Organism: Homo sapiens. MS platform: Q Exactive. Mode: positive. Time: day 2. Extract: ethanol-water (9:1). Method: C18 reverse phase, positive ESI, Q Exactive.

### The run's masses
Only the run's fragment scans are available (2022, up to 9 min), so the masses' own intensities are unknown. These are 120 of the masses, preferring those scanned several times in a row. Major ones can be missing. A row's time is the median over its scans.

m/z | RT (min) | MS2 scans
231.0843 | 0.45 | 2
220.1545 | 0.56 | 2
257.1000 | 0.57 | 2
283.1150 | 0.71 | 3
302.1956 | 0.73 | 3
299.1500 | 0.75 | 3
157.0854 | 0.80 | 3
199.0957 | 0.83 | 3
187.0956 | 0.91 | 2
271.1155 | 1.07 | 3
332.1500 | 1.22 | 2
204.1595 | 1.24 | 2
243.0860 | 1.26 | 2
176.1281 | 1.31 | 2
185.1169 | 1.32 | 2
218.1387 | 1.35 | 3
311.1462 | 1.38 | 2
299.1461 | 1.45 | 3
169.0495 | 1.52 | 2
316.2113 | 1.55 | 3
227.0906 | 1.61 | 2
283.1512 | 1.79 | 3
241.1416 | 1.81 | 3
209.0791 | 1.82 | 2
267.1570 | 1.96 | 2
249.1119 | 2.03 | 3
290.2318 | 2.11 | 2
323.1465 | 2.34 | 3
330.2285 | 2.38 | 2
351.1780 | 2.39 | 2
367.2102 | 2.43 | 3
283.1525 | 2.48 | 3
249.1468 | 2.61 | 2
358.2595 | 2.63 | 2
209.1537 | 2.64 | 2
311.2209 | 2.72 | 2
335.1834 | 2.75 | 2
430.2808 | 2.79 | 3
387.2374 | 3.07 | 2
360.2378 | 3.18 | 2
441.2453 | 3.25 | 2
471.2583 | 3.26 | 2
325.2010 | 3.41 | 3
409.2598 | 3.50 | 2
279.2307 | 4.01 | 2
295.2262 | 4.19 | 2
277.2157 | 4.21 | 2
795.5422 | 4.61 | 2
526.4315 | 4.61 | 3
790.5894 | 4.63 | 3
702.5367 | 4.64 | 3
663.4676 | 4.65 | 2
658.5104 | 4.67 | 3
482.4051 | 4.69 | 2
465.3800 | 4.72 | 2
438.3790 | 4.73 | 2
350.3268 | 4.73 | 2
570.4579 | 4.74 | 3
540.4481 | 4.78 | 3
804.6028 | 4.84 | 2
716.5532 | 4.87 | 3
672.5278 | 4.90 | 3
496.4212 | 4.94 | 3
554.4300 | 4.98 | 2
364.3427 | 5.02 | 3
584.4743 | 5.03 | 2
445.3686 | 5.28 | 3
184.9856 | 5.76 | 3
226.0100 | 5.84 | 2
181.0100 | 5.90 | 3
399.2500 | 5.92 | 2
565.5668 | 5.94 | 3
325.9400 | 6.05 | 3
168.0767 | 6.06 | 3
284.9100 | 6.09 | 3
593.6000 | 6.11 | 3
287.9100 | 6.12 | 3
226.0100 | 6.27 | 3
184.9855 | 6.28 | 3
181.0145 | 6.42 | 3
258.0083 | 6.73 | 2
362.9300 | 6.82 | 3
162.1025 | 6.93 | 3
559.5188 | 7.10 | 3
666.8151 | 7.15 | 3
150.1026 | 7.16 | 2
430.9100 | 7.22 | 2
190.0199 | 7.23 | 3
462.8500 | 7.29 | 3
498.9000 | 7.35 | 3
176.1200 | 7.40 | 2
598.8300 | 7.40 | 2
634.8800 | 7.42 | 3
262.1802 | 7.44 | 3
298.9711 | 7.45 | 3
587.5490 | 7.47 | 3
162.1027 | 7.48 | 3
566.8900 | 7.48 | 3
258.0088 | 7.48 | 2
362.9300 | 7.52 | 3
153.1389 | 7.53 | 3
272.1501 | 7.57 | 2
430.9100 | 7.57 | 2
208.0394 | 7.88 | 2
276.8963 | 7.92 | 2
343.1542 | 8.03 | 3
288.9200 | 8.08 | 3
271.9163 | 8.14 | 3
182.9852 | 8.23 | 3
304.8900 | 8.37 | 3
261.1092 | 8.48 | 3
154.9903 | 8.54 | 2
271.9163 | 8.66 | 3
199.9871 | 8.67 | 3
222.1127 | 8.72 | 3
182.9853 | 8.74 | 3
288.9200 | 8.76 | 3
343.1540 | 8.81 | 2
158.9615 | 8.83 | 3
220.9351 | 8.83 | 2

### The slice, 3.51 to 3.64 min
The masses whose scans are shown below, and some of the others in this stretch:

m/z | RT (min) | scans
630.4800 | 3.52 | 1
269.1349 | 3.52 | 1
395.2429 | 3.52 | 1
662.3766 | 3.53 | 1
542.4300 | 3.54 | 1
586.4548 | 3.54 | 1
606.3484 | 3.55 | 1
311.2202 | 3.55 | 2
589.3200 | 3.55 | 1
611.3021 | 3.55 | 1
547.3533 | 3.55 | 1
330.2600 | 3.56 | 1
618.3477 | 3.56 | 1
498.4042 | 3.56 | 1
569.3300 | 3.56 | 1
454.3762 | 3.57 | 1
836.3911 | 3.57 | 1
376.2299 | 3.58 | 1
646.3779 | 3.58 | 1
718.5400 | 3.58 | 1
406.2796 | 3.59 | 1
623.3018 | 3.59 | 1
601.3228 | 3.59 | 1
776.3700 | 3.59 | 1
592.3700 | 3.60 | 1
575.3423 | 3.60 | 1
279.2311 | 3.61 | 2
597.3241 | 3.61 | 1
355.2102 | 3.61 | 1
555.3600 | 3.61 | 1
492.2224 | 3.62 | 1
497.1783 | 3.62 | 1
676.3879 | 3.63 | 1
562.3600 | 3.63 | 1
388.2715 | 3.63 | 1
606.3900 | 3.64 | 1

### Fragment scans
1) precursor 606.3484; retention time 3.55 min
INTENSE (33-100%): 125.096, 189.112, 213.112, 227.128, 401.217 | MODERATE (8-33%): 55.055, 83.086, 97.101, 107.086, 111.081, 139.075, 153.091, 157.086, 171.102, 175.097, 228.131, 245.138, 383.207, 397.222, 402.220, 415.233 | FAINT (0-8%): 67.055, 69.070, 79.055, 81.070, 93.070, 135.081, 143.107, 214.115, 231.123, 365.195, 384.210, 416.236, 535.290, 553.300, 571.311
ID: Tentative composition C29H52NO12+.
Peak formulas, by exact mass:
55.055 = C4H7+
67.055 = C5H7+
69.070 = C5H9+
83.086 = C6H11+
97.101 = C7H13+
107.086 = C8H11+
111.081 = C7H11O+
125.096 = C8H13O+
135.081 = C9H11O+
139.075 = C8H11O2+
153.091 = C9H13O2+
157.086 = C8H13O3+
171.102 = C9H15O3+
175.097 = C8H15O4+
189.112 = C9H17O4+
213.112 = C11H17O4+
227.128 = C12H19O4+
231.123 = C11H19O5+
245.138 = C12H21O5+
383.207 = C20H31O7+
397.222 = C21H33O7+
401.217 = C20H33O8+
415.233 = C21H35O8+ loss of C8H17NO4
553.300 = C29H45O10+ loss of 2 H2O + NH3
571.311 = C29H47O11+ loss of H2O + NH3

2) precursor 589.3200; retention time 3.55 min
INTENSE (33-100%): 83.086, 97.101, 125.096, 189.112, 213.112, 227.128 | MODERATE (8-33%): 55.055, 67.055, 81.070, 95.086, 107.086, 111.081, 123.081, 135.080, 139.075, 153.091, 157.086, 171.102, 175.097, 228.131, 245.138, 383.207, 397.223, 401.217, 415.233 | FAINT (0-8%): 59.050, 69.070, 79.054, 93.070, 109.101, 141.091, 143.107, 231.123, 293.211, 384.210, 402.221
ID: Tentative composition C29H49O12+.
Peak formulas, by exact mass:
55.055 = C4H7+
59.050 = C3H7O+
67.055 = C5H7+
69.070 = C5H9+
79.054 = C6H7+
81.070 = C6H9+
83.086 = C6H11+
93.070 = C7H9+
95.086 = C7H11+
97.101 = C7H13+
107.086 = C8H11+
109.101 = C8H13+
111.081 = C7H11O+
123.081 = C8H11O+
125.096 = C8H13O+
135.080 = C9H11O+
139.075 = C8H11O2+
141.091 = C8H13O2+
143.107 = C8H15O2+
153.091 = C9H13O2+
157.086 = C8H13O3+
171.102 = C9H15O3+
175.097 = C8H15O4+
189.112 = C9H17O4+
213.112 = C11H17O4+
227.128 = C12H19O4+
231.123 = C11H19O5+
245.138 = C12H21O5+
293.211 = C18H29O3+
383.207 = C20H31O7+
397.223 = C21H33O7+ loss of C8H16O5
401.217 = C20H33O8+ loss of C9H16O4
415.233 = C21H35O8+ loss of C8H14O4

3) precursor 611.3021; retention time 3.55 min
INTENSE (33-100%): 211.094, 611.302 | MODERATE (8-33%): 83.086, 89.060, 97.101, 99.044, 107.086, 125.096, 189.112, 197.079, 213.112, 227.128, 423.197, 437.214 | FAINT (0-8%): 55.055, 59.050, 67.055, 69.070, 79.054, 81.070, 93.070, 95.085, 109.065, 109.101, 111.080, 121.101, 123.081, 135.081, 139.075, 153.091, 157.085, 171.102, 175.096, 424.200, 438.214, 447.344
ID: Tentative composition C29H48NaO12+.
Peak formulas, by exact mass:
55.055 = C4H7+
59.050 = C3H7O+
67.055 = C5H7+
69.070 = C5H9+
79.054 = C6H7+
81.070 = C6H9+
83.086 = C6H11+
89.060 = C4H9O2+
93.070 = C7H9+
95.085 = C7H11+
97.101 = C7H13+
99.044 = C5H7O2+
107.086 = C8H11+
109.065 = C7H9O+
109.101 = C8H13+
111.080 = C7H11O+
121.101 = C9H13+
123.081 = C8H11O+
125.096 = C8H13O+
135.081 = C9H11O+
139.075 = C8H11O2+
153.091 = C9H13O2+
157.085 = C8H13O3+
171.102 = C9H15O3+
175.096 = C8H15O4+
189.112 = C9H17O4+
197.079 = C8H14NaO4+
211.094 = C9H16NaO4+
213.112 = C11H17O4+
227.128 = C12H19O4+
423.197 = C20H32NaO8+ loss of C9H16O4
437.214 = C21H34NaO8+ loss of C8H14O4
611.302 = C29H48NaO12+ (precursor)

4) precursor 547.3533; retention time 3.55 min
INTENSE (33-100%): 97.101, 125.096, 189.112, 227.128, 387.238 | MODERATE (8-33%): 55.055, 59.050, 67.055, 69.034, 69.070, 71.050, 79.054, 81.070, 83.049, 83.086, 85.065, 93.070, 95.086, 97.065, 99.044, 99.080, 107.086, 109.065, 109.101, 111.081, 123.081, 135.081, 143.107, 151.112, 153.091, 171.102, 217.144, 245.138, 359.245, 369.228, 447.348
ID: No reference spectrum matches. Ranked ion formulas (unconfirmed): C34H47N2O4+, score 0.23. Fragments with one fitting formula: 171.102 C9H15O3+, 151.112 C10H15O+, 109.101 C8H13+, 107.086 C8H11+, 97.101 C7H13+, 95.086 C7H11+, 93.070 C7H9+, 83.086 C6H11+, 81.070 C6H9+, 79.054 C6H7+, 71.050 C4H7O+, 69.070 C5H9+, 69.034 C4H5O+, 67.055 C5H7+, 59.050 C3H7O+, 55.055 C4H7+.

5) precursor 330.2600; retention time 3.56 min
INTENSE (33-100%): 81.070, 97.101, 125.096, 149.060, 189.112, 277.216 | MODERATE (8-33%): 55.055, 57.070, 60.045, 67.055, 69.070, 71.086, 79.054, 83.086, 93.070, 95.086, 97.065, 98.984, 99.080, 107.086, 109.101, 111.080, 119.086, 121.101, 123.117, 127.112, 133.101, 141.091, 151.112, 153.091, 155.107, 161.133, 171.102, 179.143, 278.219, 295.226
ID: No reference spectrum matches. Formula: undetermined. Fragments with one fitting formula: 123.117 C9H15+, 121.101 C9H13+, 119.086 C9H11+, 109.101 C8H13+, 107.086 C8H11+, 97.101 C7H13+, 95.086 C7H11+, 93.070 C7H9+, 83.086 C6H11+, 81.070 C6H9+, 79.054 C6H7+, 71.086 C5H11+, 69.070 C5H9+, 67.055 C5H7+, 60.045 C2H6NO+, 57.070 C4H9+, 55.055 C4H7+.

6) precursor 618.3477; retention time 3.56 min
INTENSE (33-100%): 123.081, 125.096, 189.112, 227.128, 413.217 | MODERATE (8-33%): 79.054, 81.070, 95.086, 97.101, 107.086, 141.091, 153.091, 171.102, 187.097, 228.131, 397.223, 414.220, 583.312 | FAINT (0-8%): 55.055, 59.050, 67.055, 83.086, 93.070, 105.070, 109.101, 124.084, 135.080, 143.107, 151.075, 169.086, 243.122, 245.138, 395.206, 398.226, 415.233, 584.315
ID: Tentative composition C30H52NO12+. Another ion of the same compound would help confirm this.
Peak formulas, by exact mass:
55.055 = C4H7+
59.050 = C3H7O+
67.055 = C5H7+
79.054 = C6H7+
81.070 = C6H9+
83.086 = C6H11+
95.086 = C7H11+
97.101 = C7H13+
105.070 = C8H9+
107.086 = C8H11+
109.101 = C8H13+
123.081 = C8H11O+
125.096 = C8H13O+
135.080 = C9H11O+
141.091 = C8H13O2+
143.107 = C8H15O2+
151.075 = C9H11O2+
153.091 = C9H13O2+
169.086 = C9H13O3+
171.102 = C9H15O3+
187.097 = C9H15O4+
189.112 = C9H17O4+
227.128 = C12H19O4+
243.122 = C12H19O5+
245.138 = C12H21O5+
395.206 = C21H31O7+
397.223 = C21H33O7+
413.217 = C21H33O8+
415.233 = C21H35O8+
583.312 = C30H47O11+ loss of H2O + NH3

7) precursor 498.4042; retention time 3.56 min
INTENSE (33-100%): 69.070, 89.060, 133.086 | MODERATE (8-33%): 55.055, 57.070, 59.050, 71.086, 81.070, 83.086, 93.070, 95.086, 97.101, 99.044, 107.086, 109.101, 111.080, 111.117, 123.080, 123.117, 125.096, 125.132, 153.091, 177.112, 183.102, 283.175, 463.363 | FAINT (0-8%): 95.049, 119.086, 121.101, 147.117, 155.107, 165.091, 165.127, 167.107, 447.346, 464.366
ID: Likely formula C25H52O8 ([M+NH4]+, ion C25H56NO8+).
Possible structures for C25H52O8 [M+NH4]+ (probability):
10% CCCCCCCCCCCC(O)COCCOCCOCCOCCOCCOCCO (in silico)
4% CCCCCCCCCCCOCCOCCOCCOCCOCCOCCOCCO
86% something else
Peak formulas, by exact mass:
55.055 = C4H7+
57.070 = C4H9+
59.050 = C3H7O+
69.070 = C5H9+
71.086 = C5H11+
81.070 = C6H9+
83.086 = C6H11+
89.060 = C4H9O2+
93.070 = C7H9+
95.049 = C6H7O+
95.086 = C7H11+
97.101 = C7H13+
99.044 = C5H7O2+
107.086 = C8H11+
109.101 = C8H13+
111.080 = C7H11O+
111.117 = C8H15+
119.086 = C9H11+
121.101 = C9H13+
123.080 = C8H11O+
123.117 = C9H15+
125.096 = C8H13O+
125.132 = C9H17+
133.086 = C6H13O3+
147.117 = C11H15+
153.091 = C9H13O2+
155.107 = C9H15O2+
165.091 = C10H13O2+
165.127 = C11H17O+
167.107 = C10H15O2+
177.112 = C8H17O4+
183.102 = C10H15O3+
283.175 = C12H27O7+
463.363 = C25H51O7+ loss of H2O + NH3

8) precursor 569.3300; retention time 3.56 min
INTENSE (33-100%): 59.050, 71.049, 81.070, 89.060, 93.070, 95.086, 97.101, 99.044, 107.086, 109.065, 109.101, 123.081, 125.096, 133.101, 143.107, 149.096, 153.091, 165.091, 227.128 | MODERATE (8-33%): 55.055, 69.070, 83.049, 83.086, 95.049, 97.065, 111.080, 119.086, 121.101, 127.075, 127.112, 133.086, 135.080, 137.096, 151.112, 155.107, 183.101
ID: Likely formula C28H50O10 ([M+Na]+, ion C28H50NaO10+). Another ion of the same compound would help confirm this.
Peak formulas, by exact mass:
55.055 = C4H7+
59.050 = C3H7O+
69.070 = C5H9+
71.049 = C4H7O+
81.070 = C6H9+
83.049 = C5H7O+
83.086 = C6H11+
89.060 = C4H9O2+
93.070 = C7H9+
95.049 = C6H7O+
95.086 = C7H11+
97.065 = C6H9O+
97.101 = C7H13+
99.044 = C5H7O2+
107.086 = C8H11+
109.065 = C7H9O+
109.101 = C8H13+
111.080 = C7H11O+
119.086 = C9H11+
121.101 = C9H13+
123.081 = C8H11O+
125.096 = C8H13O+
127.075 = C7H11O2+
127.112 = C8H15O+
133.086 = C6H13O3+
133.101 = C10H13+
135.080 = C9H11O+
137.096 = C9H13O+
143.107 = C8H15O2+
149.096 = C10H13O+
151.112 = C10H15O+
153.091 = C9H13O2+
155.107 = C9H15O2+
165.091 = C10H13O2+
183.101 = C10H15O3+
227.128 = C12H19O4+

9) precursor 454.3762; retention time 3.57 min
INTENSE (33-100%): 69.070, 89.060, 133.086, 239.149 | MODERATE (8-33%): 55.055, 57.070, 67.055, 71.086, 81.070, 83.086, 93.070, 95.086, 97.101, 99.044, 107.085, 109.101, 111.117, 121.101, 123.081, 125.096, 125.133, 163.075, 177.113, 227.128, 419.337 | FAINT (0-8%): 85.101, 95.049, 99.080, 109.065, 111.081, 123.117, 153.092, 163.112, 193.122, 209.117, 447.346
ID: Likely formula C23H48O7 ([M+NH4]+, ion C23H52NO7+).
Peak formulas, by exact mass:
55.055 = C4H7+
57.070 = C4H9+
67.055 = C5H7+
69.070 = C5H9+
71.086 = C5H11+
81.070 = C6H9+
83.086 = C6H11+
85.101 = C6H13+
89.060 = C4H9O2+
93.070 = C7H9+
95.049 = C6H7O+
95.086 = C7H11+
97.101 = C7H13+
99.044 = C5H7O2+
99.080 = C6H11O+
107.085 = C8H11+
109.065 = C7H9O+
109.101 = C8H13+
111.081 = C7H11O+
111.117 = C8H15+
121.101 = C9H13+
123.081 = C8H11O+
123.117 = C9H15+
125.096 = C8H13O+
125.133 = C9H17+
133.086 = C6H13O3+
153.092 = C9H13O2+
163.075 = C10H11O2+
163.112 = C11H15O+
177.113 = C8H17O4+
193.122 = C12H17O2+
209.117 = C12H17O3+
227.128 = C12H19O4+
239.149 = C10H23O6+
419.337 = C23H47O6+ loss of H2O + NH3

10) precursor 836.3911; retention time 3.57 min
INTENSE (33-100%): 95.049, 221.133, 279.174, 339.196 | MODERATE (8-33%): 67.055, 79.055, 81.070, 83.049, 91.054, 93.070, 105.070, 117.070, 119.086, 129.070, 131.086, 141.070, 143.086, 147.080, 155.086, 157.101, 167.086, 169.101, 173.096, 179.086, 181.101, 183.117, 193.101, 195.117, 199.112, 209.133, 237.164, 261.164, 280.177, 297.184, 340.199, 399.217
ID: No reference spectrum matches. Formula: undetermined. Fragments with one fitting formula: 169.101 C13H13+, 157.101 C12H13+, 155.086 C12H11+, 143.086 C11H11+, 141.070 C11H9+, 131.086 C10H11+, 129.070 C10H9+, 119.086 C9H11+, 117.070 C9H9+, 105.070 C8H9+, 93.070 C7H9+, 91.054 C7H7+, 81.070 C6H9+, 79.055 C6H7+, 67.055 C5H7+.

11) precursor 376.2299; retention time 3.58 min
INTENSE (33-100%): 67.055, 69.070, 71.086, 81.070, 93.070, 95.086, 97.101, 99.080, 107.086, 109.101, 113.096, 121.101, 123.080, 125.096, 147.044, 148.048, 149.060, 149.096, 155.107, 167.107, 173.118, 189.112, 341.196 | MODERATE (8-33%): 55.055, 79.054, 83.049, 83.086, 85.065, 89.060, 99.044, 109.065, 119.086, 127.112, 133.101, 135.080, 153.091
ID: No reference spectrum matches. Ranked ion formulas (unconfirmed): C16H35NNaO7+, score 0.77. The first would be C16H35NO7 as [M+Na]+. Assuming C16H35NNaO7+: peaks explained: 189.112 C9H17O4+, 173.118 C9H17O3+, 167.107 C10H15O2+, 155.107 C9H15O2+, 153.091 C9H13O2+, 149.096 C10H13O+, 149.060 C9H9O2+, 147.044 C9H7O2+, 135.080 C9H11O+, 133.101 C10H13+, 127.112 C8H15O+, 125.096 C8H13O+, 123.080 C8H11O+, 121.101 C9H13+, 119.086 C9H11+, 113.096 C7H13O+, 109.101 C8H13+, 109.065 C7H9O+, 107.086 C8H11+, 99.080 C6H11O+, 99.044 C5H7O2+, 97.101 C7H13+, 95.086 C7H11+, 93.070 C7H9+, 89.060 C4H9O2+, 85.065 C5H9O+, 83.086 C6H11+, 83.049 C5H7O+, 81.070 C6H9+, 79.054 C6H7+, 71.086 C5H11+, 69.070 C5H9+, 67.055 C5H7+, 55.055 C4H7+.

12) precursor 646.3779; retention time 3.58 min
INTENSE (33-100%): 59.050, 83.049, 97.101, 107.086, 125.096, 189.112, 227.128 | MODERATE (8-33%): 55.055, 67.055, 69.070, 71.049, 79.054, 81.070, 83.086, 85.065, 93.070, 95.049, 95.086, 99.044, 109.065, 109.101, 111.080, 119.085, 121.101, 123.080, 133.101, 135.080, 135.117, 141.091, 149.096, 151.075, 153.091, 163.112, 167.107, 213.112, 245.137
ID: Tentative composition C32H56NO12+. Another ion of the same compound would help confirm this.
Peak formulas, by exact mass:
55.055 = C4H7+
59.050 = C3H7O+
67.055 = C5H7+
69.070 = C5H9+
71.049 = C4H7O+
79.054 = C6H7+
81.070 = C6H9+
83.049 = C5H7O+
83.086 = C6H11+
85.065 = C5H9O+
93.070 = C7H9+
95.049 = C6H7O+
95.086 = C7H11+
97.101 = C7H13+
99.044 = C5H7O2+
107.086 = C8H11+
109.065 = C7H9O+
109.101 = C8H13+
111.080 = C7H11O+
119.085 = C9H11+
121.101 = C9H13+
123.080 = C8H11O+
125.096 = C8H13O+
133.101 = C10H13+
135.080 = C9H11O+
135.117 = C10H15+
141.091 = C8H13O2+
149.096 = C10H13O+
151.075 = C9H11O2+
153.091 = C9H13O2+
163.112 = C11H15O+
167.107 = C10H15O2+
189.112 = C9H17O4+
213.112 = C11H17O4+
227.128 = C12H19O4+
245.137 = C12H21O5+

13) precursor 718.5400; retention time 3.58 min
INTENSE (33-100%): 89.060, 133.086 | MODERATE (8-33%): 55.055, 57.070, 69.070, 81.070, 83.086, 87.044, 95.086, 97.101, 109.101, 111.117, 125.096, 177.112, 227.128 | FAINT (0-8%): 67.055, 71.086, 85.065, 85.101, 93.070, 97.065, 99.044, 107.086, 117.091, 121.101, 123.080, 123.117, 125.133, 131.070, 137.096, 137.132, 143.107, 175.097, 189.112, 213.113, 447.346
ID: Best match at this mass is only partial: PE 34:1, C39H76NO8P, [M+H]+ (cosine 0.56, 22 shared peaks). Ranked ion formulas (unconfirmed): C39H77NO8P+, score 0.52. The first would be C39H76NO8P as [M+H]+. Assuming C39H77NO8P+: assigned ions: 227.128 C12H19O4+, 189.112 C9H17O4+, 137.132 C10H17+, 125.133 C9H17+, 125.096 C8H13O+, 123.117 C9H15+, 123.080 C8H11O+, 121.101 C9H13+, 117.091 C6H13O2+, 111.117 C8H15+, 109.101 C8H13+, 107.086 C8H11+, 99.044 C5H7O2+, 97.101 C7H13+, 95.086 C7H11+, 93.070 C7H9+, 87.044 C4H7O2+, 83.086 C6H11+, 81.070 C6H9+, 69.070 C5H9+, 67.055 C5H7+, 57.070 C4H9+, 55.055 C4H7+.

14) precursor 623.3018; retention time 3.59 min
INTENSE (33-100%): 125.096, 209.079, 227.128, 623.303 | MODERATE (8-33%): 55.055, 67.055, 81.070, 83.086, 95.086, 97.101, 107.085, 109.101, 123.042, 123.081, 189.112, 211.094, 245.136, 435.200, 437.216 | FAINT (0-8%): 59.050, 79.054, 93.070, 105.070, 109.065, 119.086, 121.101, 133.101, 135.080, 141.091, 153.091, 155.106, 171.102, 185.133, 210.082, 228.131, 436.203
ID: Tentative composition C30H48NaO12+.
Peak formulas, by exact mass:
55.055 = C4H7+
59.050 = C3H7O+
67.055 = C5H7+
79.054 = C6H7+
81.070 = C6H9+
83.086 = C6H11+
93.070 = C7H9+
95.086 = C7H11+
97.101 = C7H13+
105.070 = C8H9+
107.085 = C8H11+
109.065 = C7H9O+
109.101 = C8H13+
119.086 = C9H11+
121.101 = C9H13+
123.042 = C5H8NaO2+
123.081 = C8H11O+
125.096 = C8H13O+
133.101 = C10H13+
135.080 = C9H11O+
141.091 = C8H13O2+
153.091 = C9H13O2+
155.106 = C9H15O2+
171.102 = C9H15O3+
185.133 = C14H17+
189.112 = C9H17O4+
209.079 = C9H14NaO4+
211.094 = C9H16NaO4+
227.128 = C12H19O4+
245.136 = C10H22NaO5+
623.303 = C30H48NaO12+ (precursor)

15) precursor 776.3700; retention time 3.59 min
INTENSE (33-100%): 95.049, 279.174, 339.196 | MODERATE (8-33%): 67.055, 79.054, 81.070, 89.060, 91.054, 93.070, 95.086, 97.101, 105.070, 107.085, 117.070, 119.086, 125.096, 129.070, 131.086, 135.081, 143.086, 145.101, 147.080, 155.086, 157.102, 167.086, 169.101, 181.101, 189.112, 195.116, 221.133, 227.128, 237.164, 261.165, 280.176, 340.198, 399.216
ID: Likely formula C36H54O17 ([M+NH4]+, ion C36H58NO17+).
Peak formulas, by exact mass:
67.055 = C5H7+
79.054 = C6H7+
81.070 = C6H9+
89.060 = C4H9O2+
91.054 = C7H7+
93.070 = C7H9+
95.049 = C6H7O+
95.086 = C7H11+
97.101 = C7H13+
105.070 = C8H9+
107.085 = C8H11+
117.070 = C9H9+
119.086 = C9H11+
125.096 = C8H13O+
129.070 = C10H9+
131.086 = C10H11+
135.081 = C9H11O+
143.086 = C11H11+
145.101 = C11H13+
147.080 = C10H11O+
155.086 = C12H11+
157.102 = C12H13+
167.086 = C13H11+
169.101 = C13H13+
181.101 = C14H13+
189.112 = C9H17O4+
195.116 = C15H15+
221.133 = C17H17+
227.128 = C12H19O4+
237.164 = C18H21+
261.165 = C20H21+
279.174 = C20H23O+
339.196 = C22H27O3+
399.216 = C24H31O5+

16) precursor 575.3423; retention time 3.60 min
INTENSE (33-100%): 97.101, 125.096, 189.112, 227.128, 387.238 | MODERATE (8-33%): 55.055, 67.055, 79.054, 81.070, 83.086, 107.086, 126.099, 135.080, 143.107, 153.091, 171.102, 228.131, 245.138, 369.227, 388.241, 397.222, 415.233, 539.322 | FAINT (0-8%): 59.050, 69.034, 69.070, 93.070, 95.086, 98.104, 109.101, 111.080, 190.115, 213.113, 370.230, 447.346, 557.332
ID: Tentative composition C29H51O11+.
Peak formulas, by exact mass:
55.055 = C4H7+
59.050 = C3H7O+
67.055 = C5H7+
69.034 = C4H5O+
69.070 = C5H9+
79.054 = C6H7+
81.070 = C6H9+
83.086 = C6H11+
93.070 = C7H9+
95.086 = C7H11+
97.101 = C7H13+
107.086 = C8H11+
109.101 = C8H13+
111.080 = C7H11O+
125.096 = C8H13O+
135.080 = C9H11O+
143.107 = C8H15O2+
153.091 = C9H13O2+
171.102 = C9H15O3+
189.112 = C9H17O4+
213.113 = C11H17O4+
227.128 = C12H19O4+
245.138 = C12H21O5+
369.227 = C20H33O6+
387.238 = C20H35O7+ loss of C9H16O4
397.222 = C21H33O7+ loss of C8H18O4
415.233 = C21H35O8+ loss of C8H16O3
539.322 = C29H47O9+ loss of 2 H2O
557.332 = C29H49O10+ loss of H2O

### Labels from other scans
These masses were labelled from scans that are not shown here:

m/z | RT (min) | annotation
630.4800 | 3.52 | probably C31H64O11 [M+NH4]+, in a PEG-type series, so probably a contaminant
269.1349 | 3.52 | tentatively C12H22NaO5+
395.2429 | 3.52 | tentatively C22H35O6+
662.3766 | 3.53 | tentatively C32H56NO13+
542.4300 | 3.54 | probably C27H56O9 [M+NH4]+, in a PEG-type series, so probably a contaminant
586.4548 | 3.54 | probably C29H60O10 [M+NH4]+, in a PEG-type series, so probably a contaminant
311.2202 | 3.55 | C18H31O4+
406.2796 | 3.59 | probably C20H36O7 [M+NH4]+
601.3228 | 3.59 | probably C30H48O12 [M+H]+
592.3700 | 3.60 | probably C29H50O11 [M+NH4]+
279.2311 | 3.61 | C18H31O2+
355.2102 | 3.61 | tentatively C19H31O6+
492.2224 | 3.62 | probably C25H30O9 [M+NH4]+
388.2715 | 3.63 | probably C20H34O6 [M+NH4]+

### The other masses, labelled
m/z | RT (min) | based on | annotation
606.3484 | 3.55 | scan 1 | tentatively C29H52NO12+
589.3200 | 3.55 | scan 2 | tentatively C29H49O12+
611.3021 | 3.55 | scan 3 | tentatively C29H48NaO12+
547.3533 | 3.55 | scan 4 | unlabelled
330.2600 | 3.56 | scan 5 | unlabelled
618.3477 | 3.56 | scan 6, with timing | probably [M+NH4]+ of the molecule that gives 601.3228 (C30H48O12)
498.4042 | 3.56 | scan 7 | probably C25H52O8 [M+NH4]+, in a PEG-type series, so probably a contaminant
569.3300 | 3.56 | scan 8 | probably C28H50O10 [M+Na]+
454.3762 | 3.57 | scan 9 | probably C23H48O7 [M+NH4]+, in a PEG-type series, so probably a contaminant
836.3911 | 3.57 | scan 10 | unlabelled
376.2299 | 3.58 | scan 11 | unlabelled
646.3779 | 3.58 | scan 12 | tentatively C32H56NO12+
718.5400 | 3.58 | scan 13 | unlabelled
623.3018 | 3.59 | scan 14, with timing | probably [M+Na]+ of the molecule that gives 601.3228 (C30H48O12)
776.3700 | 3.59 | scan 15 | probably C36H54O17 [M+NH4]+
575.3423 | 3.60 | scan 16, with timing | probably [M+H]+ of the molecule that gives 592.3700 (C29H50O11)
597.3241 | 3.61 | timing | probably [M+Na]+ of the molecule that gives 592.3700 (C29H50O11)
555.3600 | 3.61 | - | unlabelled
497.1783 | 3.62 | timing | probably [M+Na]+ of the molecule that gives 492.2224 (C25H30O9)
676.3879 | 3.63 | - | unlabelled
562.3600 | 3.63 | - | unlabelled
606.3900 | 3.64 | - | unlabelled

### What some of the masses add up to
- At 3.59 min, 3 masses probably come from one molecule, C30H48O12: 601.3228 [M+H]+, 623.3018 [M+Na]+ and 618.3477 [M+NH4]+.
- At 3.60 min, 3 masses probably come from one molecule, C29H50O11: 592.3700 [M+NH4]+, 575.3423 [M+H]+ and 597.3241 [M+Na]+.
- At 3.62 min, 2 masses probably come from one molecule, C25H30O9: 492.2224 [M+NH4]+ and 497.1783 [M+Na]+.